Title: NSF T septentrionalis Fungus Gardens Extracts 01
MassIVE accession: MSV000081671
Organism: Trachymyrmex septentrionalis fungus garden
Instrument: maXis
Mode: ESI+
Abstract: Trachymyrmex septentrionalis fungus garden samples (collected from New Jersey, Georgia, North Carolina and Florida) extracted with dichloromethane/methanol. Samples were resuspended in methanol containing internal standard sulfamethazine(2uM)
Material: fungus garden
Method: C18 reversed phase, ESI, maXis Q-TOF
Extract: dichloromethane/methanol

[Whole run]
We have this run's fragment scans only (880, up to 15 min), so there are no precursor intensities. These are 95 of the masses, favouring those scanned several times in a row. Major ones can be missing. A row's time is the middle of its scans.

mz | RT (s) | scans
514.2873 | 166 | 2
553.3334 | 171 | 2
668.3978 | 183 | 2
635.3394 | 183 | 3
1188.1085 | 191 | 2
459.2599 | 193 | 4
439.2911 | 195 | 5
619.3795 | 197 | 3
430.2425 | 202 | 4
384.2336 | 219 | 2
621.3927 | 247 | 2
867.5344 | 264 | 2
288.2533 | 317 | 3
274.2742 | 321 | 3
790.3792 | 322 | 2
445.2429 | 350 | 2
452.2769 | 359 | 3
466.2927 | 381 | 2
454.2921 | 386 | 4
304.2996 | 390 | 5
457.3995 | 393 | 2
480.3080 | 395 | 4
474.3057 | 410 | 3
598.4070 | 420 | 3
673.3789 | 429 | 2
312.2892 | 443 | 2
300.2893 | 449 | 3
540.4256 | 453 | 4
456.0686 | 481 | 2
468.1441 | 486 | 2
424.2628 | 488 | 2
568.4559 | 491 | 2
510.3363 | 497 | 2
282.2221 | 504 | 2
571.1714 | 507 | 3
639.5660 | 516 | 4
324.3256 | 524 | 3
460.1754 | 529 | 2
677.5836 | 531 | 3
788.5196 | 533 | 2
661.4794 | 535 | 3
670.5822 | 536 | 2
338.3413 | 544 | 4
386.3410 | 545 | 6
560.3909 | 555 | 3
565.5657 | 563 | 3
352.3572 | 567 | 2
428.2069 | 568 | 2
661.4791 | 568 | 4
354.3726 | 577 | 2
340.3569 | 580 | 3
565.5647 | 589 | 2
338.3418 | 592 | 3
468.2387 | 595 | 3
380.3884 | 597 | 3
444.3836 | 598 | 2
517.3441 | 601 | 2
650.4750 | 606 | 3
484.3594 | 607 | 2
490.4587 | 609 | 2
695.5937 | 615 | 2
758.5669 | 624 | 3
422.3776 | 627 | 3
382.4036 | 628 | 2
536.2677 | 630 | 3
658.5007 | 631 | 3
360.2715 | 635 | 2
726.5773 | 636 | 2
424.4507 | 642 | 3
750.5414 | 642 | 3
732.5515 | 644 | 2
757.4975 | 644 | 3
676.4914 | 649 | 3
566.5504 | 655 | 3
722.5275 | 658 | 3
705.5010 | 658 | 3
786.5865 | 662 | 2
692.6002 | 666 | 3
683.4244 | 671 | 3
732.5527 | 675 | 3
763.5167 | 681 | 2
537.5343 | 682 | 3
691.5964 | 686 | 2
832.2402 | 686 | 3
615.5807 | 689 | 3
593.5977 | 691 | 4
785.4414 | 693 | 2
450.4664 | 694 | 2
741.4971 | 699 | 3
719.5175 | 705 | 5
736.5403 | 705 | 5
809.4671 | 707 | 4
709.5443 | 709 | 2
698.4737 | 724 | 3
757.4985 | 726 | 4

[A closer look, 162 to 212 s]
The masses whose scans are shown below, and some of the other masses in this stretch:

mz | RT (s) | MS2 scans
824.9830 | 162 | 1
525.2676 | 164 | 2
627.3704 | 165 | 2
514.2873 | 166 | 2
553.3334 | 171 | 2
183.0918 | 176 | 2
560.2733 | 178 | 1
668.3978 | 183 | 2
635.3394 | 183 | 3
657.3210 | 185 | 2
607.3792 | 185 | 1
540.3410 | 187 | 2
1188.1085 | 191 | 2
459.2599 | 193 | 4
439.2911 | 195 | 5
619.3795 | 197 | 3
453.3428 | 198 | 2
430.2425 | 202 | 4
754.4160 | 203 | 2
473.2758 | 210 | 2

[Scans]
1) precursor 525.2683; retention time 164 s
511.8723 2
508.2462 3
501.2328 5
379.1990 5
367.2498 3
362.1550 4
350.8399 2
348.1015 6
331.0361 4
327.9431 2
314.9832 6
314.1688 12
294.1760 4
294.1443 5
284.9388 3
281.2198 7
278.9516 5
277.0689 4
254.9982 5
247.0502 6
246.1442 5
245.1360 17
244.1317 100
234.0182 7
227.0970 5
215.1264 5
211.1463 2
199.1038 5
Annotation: Tentative composition C23H37N6O8+. A better scan would help confirm this.
Peak formulas, by exact mass:
  m/z 199.1038 C4H15N4O5+
  m/z 244.1317 C13H16N4O+•
  m/z 246.1442 C10H20N3O4+
  m/z 294.1443 C14H20N3O4+

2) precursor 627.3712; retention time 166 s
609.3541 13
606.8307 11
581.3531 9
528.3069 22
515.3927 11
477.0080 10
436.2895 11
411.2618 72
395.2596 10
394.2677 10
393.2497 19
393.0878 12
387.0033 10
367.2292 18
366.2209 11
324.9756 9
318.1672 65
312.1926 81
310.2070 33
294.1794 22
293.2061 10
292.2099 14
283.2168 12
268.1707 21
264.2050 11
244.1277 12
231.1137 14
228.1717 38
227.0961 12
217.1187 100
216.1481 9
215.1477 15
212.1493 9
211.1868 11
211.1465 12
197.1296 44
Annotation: Tentative composition C29H51N6O9+.
Ranked candidates for C29H50N6O9 [M+H]+:
  CCC(C)C(NC(=O)C1CCCN1C(=O)C(N)C(C)C)C(=O)NC(C(=O)N1CCCC1C(=O)NC(C(=O)O)C(C)O)C(C)O, p=0.38
  not listed, p=0.62
Peak formulas, by exact mass:
  m/z 231.1137 C13H15N2O2+
  m/z 244.1277 C8H16N6O3+•
  m/z 283.2168 C19H27N2+
  m/z 293.2061 C13H29N2O5+
  m/z 310.2070 C11H28N5O5+
  m/z 367.2292 C13H31N6O6+
  m/z 528.3069 C27H40N6O5+•

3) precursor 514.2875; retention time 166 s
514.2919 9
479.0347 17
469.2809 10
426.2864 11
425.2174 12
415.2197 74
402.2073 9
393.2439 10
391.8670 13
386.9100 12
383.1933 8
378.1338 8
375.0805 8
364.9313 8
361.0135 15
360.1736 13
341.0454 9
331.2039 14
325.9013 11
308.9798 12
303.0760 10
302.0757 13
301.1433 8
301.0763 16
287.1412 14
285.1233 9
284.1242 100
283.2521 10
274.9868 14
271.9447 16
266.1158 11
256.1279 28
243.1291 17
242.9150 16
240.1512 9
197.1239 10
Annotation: Tentative composition C23H40N5O8+. A better scan would help confirm this.
Peak formulas, by exact mass:
  m/z 197.1239 C5H17N4O4+
  m/z 243.1291 C6H19N4O6+
  m/z 256.1279 C11H18N3O4+
  m/z 284.1242 C12H18N3O5+
  m/z 301.0763 C10H13N4O7+
  m/z 331.2039 C22H25N3+•
  m/z 514.2919 precursor

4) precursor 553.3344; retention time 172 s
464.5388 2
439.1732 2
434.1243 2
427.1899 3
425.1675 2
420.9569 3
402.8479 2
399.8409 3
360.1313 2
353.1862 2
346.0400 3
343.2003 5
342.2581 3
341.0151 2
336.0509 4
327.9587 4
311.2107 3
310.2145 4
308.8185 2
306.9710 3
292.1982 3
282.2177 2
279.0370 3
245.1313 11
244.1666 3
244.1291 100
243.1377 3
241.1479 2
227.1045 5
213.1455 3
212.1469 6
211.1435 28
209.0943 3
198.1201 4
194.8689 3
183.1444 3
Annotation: Likely formula C26H44N6O7 ([M+H]+, ion C26H45N6O7+). A better scan would help confirm this.
Ranked candidates for C26H44N6O7 [M+H]+:
  CC(C)CC(N)C(=O)N1CCCC1C(=O)NC(C(=O)N1CCCC1C(=O)NC(CCC(N)=O)C(=O)O)C(C)C, p=0.43
  CCC(C)C(N)C(=O)N1CCCC1C(=O)NC(C(=O)N1CCCC1C(=O)NC(CCC(N)=O)C(=O)O)C(C)C (in silico), p=0.05
  not listed, p=0.52
Peak formulas, by exact mass:
  m/z 211.1435 C11H19N2O2+
  m/z 227.1045 C11H11N6+
  m/z 244.1291 C10H18N3O4+
  m/z 343.2003 C20H27N2O3+

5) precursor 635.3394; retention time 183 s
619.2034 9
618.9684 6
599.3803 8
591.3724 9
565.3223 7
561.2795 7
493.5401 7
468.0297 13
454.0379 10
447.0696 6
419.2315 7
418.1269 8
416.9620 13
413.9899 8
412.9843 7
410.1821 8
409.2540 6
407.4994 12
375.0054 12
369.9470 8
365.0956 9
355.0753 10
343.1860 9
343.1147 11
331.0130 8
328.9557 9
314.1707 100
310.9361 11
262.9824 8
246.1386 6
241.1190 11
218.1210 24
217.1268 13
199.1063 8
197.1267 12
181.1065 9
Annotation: Likely formula C30H46N6O9 ([M+H]+, ion C30H47N6O9+). A better scan would help confirm this.
Ranked candidates for C30H46N6O9 [M+H]+:
  CC(C)CC(NC(=O)C1CCCN1C(=O)C1CCC(=O)N1)C(=O)N1CCCC1C(=O)N1CCCC1C(=O)NC(C(=O)O)C(C)O (in silico), p=0.11
  not listed, p=0.89
Peak formulas, by exact mass:
  m/z 181.1065 C7H17O5+
  m/z 197.1267 C8H15N5O+•
  m/z 314.1707 C14H24N3O5+
  m/z 410.1821 C20H28NO8+
  m/z 565.3223 C28H45N4O8+ (loss of C2H2N2O)

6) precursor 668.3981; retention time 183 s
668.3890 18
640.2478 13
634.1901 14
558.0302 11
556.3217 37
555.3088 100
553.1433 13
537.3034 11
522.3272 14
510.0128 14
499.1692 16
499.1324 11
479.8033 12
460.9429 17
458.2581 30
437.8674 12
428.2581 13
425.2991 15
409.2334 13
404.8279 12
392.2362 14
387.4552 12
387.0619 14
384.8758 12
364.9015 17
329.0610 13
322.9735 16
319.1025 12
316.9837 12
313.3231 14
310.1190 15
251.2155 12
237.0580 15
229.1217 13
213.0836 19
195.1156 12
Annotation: Tentative composition C31H54N7O9+. A better scan would help confirm this.

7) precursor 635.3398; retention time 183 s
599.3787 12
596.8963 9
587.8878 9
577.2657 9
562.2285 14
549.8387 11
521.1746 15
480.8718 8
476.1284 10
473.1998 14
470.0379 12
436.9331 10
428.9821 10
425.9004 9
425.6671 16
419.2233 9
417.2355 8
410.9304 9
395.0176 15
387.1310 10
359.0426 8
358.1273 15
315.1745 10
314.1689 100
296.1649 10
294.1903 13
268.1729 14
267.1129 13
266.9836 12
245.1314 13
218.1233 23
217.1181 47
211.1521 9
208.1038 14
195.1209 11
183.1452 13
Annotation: Likely formula C30H46N6O9 ([M+H]+, ion C30H47N6O9+). A better scan would help confirm this.
Ranked candidates for C30H46N6O9 [M+H]+:
  CC(C)CC(NC(=O)C1CCCN1C(=O)C1CCC(=O)N1)C(=O)N1CCCC1C(=O)N1CCCC1C(=O)NC(C(=O)O)C(C)O (in silico), p=0.11
  not listed, p=0.89
Peak formulas, by exact mass:
  m/z 208.1038 C5H14N5O4+
  m/z 217.1181 C9H17N2O4+
  m/z 245.1314 C19H17+
  m/z 267.1129 C16H15N2O2+
  m/z 294.1903 C13H28NO6+
  m/z 296.1649 C19H22NO2+
  m/z 358.1273 C19H20NO6+
  m/z 473.1998 C18H29N6O9+ (loss of C12H18)

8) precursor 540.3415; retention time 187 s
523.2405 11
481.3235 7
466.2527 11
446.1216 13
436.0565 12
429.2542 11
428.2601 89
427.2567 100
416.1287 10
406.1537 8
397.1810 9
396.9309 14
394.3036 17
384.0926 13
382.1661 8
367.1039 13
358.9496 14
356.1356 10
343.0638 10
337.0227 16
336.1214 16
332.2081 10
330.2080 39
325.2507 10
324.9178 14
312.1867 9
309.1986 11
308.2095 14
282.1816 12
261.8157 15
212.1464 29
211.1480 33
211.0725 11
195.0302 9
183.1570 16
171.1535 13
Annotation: Tentative composition C26H46N5O7+. A better scan would help confirm this.

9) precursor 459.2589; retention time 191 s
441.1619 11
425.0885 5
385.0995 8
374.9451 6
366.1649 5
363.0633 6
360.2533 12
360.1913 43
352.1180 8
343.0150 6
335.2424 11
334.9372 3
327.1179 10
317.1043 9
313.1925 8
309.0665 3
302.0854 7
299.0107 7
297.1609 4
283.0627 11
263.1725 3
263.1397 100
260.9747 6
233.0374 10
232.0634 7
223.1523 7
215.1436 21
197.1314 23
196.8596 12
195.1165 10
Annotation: Tentative composition C24H35N4O5+.
Peak formulas, by exact mass:
  m/z 195.1165 C15H15+
  m/z 197.1314 C15H17+
  m/z 215.1436 C15H19O+
  m/z 263.1397 C14H19N2O3+ (loss of C10H16N2O2)
  m/z 297.1609 C18H21N2O2+ (loss of C6H14N2O3)
  m/z 335.2424 C18H31N4O2+ (loss of C6H4O3)
  m/z 360.1913 C19H26N3O4+ (loss of C5H9NO)
  m/z 360.2533 C22H34NO3+ (loss of C2HN3O2)

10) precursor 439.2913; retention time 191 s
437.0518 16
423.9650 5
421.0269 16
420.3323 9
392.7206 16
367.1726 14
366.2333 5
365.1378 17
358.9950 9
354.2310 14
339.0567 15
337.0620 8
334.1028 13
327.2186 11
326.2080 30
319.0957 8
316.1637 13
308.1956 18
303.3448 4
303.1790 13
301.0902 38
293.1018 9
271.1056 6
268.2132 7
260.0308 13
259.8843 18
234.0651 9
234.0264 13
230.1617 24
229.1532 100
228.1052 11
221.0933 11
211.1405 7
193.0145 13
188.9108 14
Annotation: Tentative composition C22H39N4O5+.

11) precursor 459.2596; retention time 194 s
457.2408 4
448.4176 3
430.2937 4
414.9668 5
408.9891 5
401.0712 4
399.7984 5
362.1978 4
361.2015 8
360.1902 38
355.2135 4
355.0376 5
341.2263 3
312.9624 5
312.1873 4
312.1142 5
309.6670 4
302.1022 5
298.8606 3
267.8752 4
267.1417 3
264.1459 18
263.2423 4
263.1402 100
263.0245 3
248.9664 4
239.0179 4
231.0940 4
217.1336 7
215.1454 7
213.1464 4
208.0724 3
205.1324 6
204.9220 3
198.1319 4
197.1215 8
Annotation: Tentative composition C24H35N4O5+.
Peak formulas, by exact mass:
  m/z 205.1324 C12H17N2O+
  m/z 217.1336 C13H17N2O+
  m/z 263.1402 C17H17N3+•
  m/z 302.1022 C16H16NO5+ (loss of C8H19N3)
  m/z 360.1902 C19H26N3O4+ (loss of C5H9NO)

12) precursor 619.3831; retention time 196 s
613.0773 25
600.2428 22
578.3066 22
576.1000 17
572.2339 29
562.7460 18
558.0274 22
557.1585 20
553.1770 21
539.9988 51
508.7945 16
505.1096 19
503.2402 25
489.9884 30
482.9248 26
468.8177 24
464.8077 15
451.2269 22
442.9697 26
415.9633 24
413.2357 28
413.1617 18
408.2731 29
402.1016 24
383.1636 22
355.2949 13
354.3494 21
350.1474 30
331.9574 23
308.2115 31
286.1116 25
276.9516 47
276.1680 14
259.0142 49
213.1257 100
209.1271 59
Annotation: Tentative composition C31H51N6O7+. A better scan would help confirm this. Some main peaks are unassigned, so the spectrum may be mixed.

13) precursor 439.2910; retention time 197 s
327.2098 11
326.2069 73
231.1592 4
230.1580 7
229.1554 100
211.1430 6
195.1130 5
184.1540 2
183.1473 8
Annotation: Likely formula C22H38N4O5 ([M+H]+, ion C22H39N4O5+).
Ranked candidates for C22H38N4O5 [M+H]+:
  CC(C)CC(N)C(=O)N1CCCC1C(=O)N1CCCC1C(=O)NC(CC(C)C)C(=O)O, p=0.06
  CCC(C)C(N)C(=O)N1CCCC1C(=O)N1CCCC1C(=O)NC(CC(C)C)C(=O)O (in silico), p=0.05
  CCC(C)C(N)C(=O)N1CCCC1C(=O)N1CCCC1C(=O)NC(C(=O)O)C(C)CC (in silico), p=0.04
  not listed, p=0.85
Peak formulas, by exact mass:
  m/z 195.1130 C10H15N2O2+
  m/z 211.1430 C11H19N2O2+
  m/z 229.1554 C11H21N2O3+
  m/z 326.2069 C16H28N3O4+ (loss of C6H11NO)

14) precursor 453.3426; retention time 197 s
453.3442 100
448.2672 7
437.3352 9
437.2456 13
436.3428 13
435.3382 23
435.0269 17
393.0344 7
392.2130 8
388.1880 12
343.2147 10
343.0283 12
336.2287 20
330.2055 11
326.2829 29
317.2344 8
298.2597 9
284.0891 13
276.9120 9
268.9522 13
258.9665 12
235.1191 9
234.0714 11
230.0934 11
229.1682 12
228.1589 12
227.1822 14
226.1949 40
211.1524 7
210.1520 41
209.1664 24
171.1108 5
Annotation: The ion is C24H45N4O4+. A better scan would help confirm this.

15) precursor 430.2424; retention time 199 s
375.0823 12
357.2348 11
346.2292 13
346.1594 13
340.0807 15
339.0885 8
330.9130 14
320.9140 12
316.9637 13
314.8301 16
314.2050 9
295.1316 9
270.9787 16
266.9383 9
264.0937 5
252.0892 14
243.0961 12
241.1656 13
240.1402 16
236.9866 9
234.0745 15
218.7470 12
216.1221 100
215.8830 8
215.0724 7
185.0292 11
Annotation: Tentative composition C21H36NO8+. A better scan would help confirm this.

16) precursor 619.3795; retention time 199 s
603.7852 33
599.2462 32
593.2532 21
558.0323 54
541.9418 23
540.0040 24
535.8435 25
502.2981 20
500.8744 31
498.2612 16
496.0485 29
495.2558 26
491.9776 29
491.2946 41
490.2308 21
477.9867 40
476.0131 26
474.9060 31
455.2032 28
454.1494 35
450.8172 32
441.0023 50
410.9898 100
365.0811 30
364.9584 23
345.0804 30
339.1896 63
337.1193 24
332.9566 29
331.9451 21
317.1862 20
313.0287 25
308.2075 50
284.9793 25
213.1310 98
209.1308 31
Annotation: Tentative composition C31H51N6O7+. A better scan would help confirm this. Some main peaks are unassigned, so the spectrum may be mixed.

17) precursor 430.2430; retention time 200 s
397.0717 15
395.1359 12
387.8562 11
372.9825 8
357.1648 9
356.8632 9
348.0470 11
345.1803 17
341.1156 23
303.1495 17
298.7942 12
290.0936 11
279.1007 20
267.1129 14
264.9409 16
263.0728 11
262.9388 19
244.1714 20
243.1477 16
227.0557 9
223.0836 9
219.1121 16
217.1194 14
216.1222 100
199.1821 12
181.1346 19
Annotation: The ion is C21H36NO8+. A better scan would help confirm this. Some main peaks are unassigned, so the spectrum may be mixed.

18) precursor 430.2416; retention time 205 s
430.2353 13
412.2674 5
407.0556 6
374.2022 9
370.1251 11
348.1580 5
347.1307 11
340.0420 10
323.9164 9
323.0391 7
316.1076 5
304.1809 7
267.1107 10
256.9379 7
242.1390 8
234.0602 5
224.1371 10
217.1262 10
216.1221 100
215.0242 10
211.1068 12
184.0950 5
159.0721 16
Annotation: [M+H]+ of C21H35NO8; best candidate, uncertain: COC(=O)CCC(=O)OCCN1C(C)(C)CC(OC(=O)CCC(=O)OC)CC1(C)C. A better scan would help confirm this.
Ranked candidates for C21H35NO8 [M+H]+:
  COC(=O)CCC(=O)OCCN1C(C)(C)CC(OC(=O)CCC(=O)OC)CC1(C)C, p=0.55
  not listed, p=0.45
Peak formulas, by exact mass:
  m/z 216.1221 C10H18NO4+
  m/z 234.0602 C8H12NO7+ (loss of C13H24O)
  m/z 242.1390 C12H20NO4+ (loss of C9H16O4)
  m/z 267.1107 C13H17NO5+•

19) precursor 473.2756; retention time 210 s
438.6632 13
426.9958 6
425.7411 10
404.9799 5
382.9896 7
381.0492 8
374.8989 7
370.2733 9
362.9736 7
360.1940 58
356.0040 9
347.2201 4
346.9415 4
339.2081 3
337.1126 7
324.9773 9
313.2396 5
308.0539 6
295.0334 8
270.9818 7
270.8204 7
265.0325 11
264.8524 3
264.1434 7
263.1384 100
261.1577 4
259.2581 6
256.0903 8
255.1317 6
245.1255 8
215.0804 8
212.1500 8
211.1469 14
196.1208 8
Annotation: Likely formula C25H36N4O5 ([M+H]+, ion C25H37N4O5+).
Peak formulas, by exact mass:
  m/z 211.1469 C16H19+
  m/z 215.0804 C12H11N2O2+
  m/z 263.1384 C14H19N2O3+
  m/z 370.2733 C24H36NO2+ (loss of CHN3O3)

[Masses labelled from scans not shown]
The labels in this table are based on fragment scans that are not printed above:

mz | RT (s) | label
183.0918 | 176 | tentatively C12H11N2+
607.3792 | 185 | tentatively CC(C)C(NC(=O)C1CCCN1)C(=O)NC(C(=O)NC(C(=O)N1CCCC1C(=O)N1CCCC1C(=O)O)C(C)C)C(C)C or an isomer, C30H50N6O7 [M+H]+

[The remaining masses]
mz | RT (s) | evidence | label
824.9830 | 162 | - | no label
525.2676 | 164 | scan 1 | tentatively C23H37N6O8+
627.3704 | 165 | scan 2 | tentatively C29H51N6O9+
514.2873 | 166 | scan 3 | tentatively C23H40N5O8+
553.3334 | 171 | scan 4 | probably C26H44N6O7 [M+H]+
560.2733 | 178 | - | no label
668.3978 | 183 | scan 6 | tentatively C31H54N7O9+
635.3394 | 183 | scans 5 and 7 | probably C30H46N6O9 [M+H]+
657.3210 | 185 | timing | probably [M+Na]+ of the molecule that gives 635.3394 (C30H46N6O9)
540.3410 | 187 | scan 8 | tentatively C26H46N5O7+
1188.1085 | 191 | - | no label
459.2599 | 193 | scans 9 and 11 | tentatively C24H35N4O5+
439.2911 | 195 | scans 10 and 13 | probably C22H38N4O5 [M+H]+
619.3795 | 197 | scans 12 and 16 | tentatively C31H51N6O7+ (the spectrum may be mixed)
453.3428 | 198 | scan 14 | probably C24H45N4O4+
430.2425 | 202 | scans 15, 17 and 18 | tentatively COC(=O)CCC(=O)OCCN1C(C)(C)CC(OC(=O)CCC(=O)OC)CC1(C)C, C21H35NO8 [M+H]+, usually a lab contaminant
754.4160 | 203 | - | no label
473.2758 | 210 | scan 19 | probably C25H36N4O5 [M+H]+

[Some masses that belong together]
- At 183 s, 2 masses probably come from one molecule, C30H46N6O9: 635.3394 [M+H]+ and 657.3210 [M+Na]+.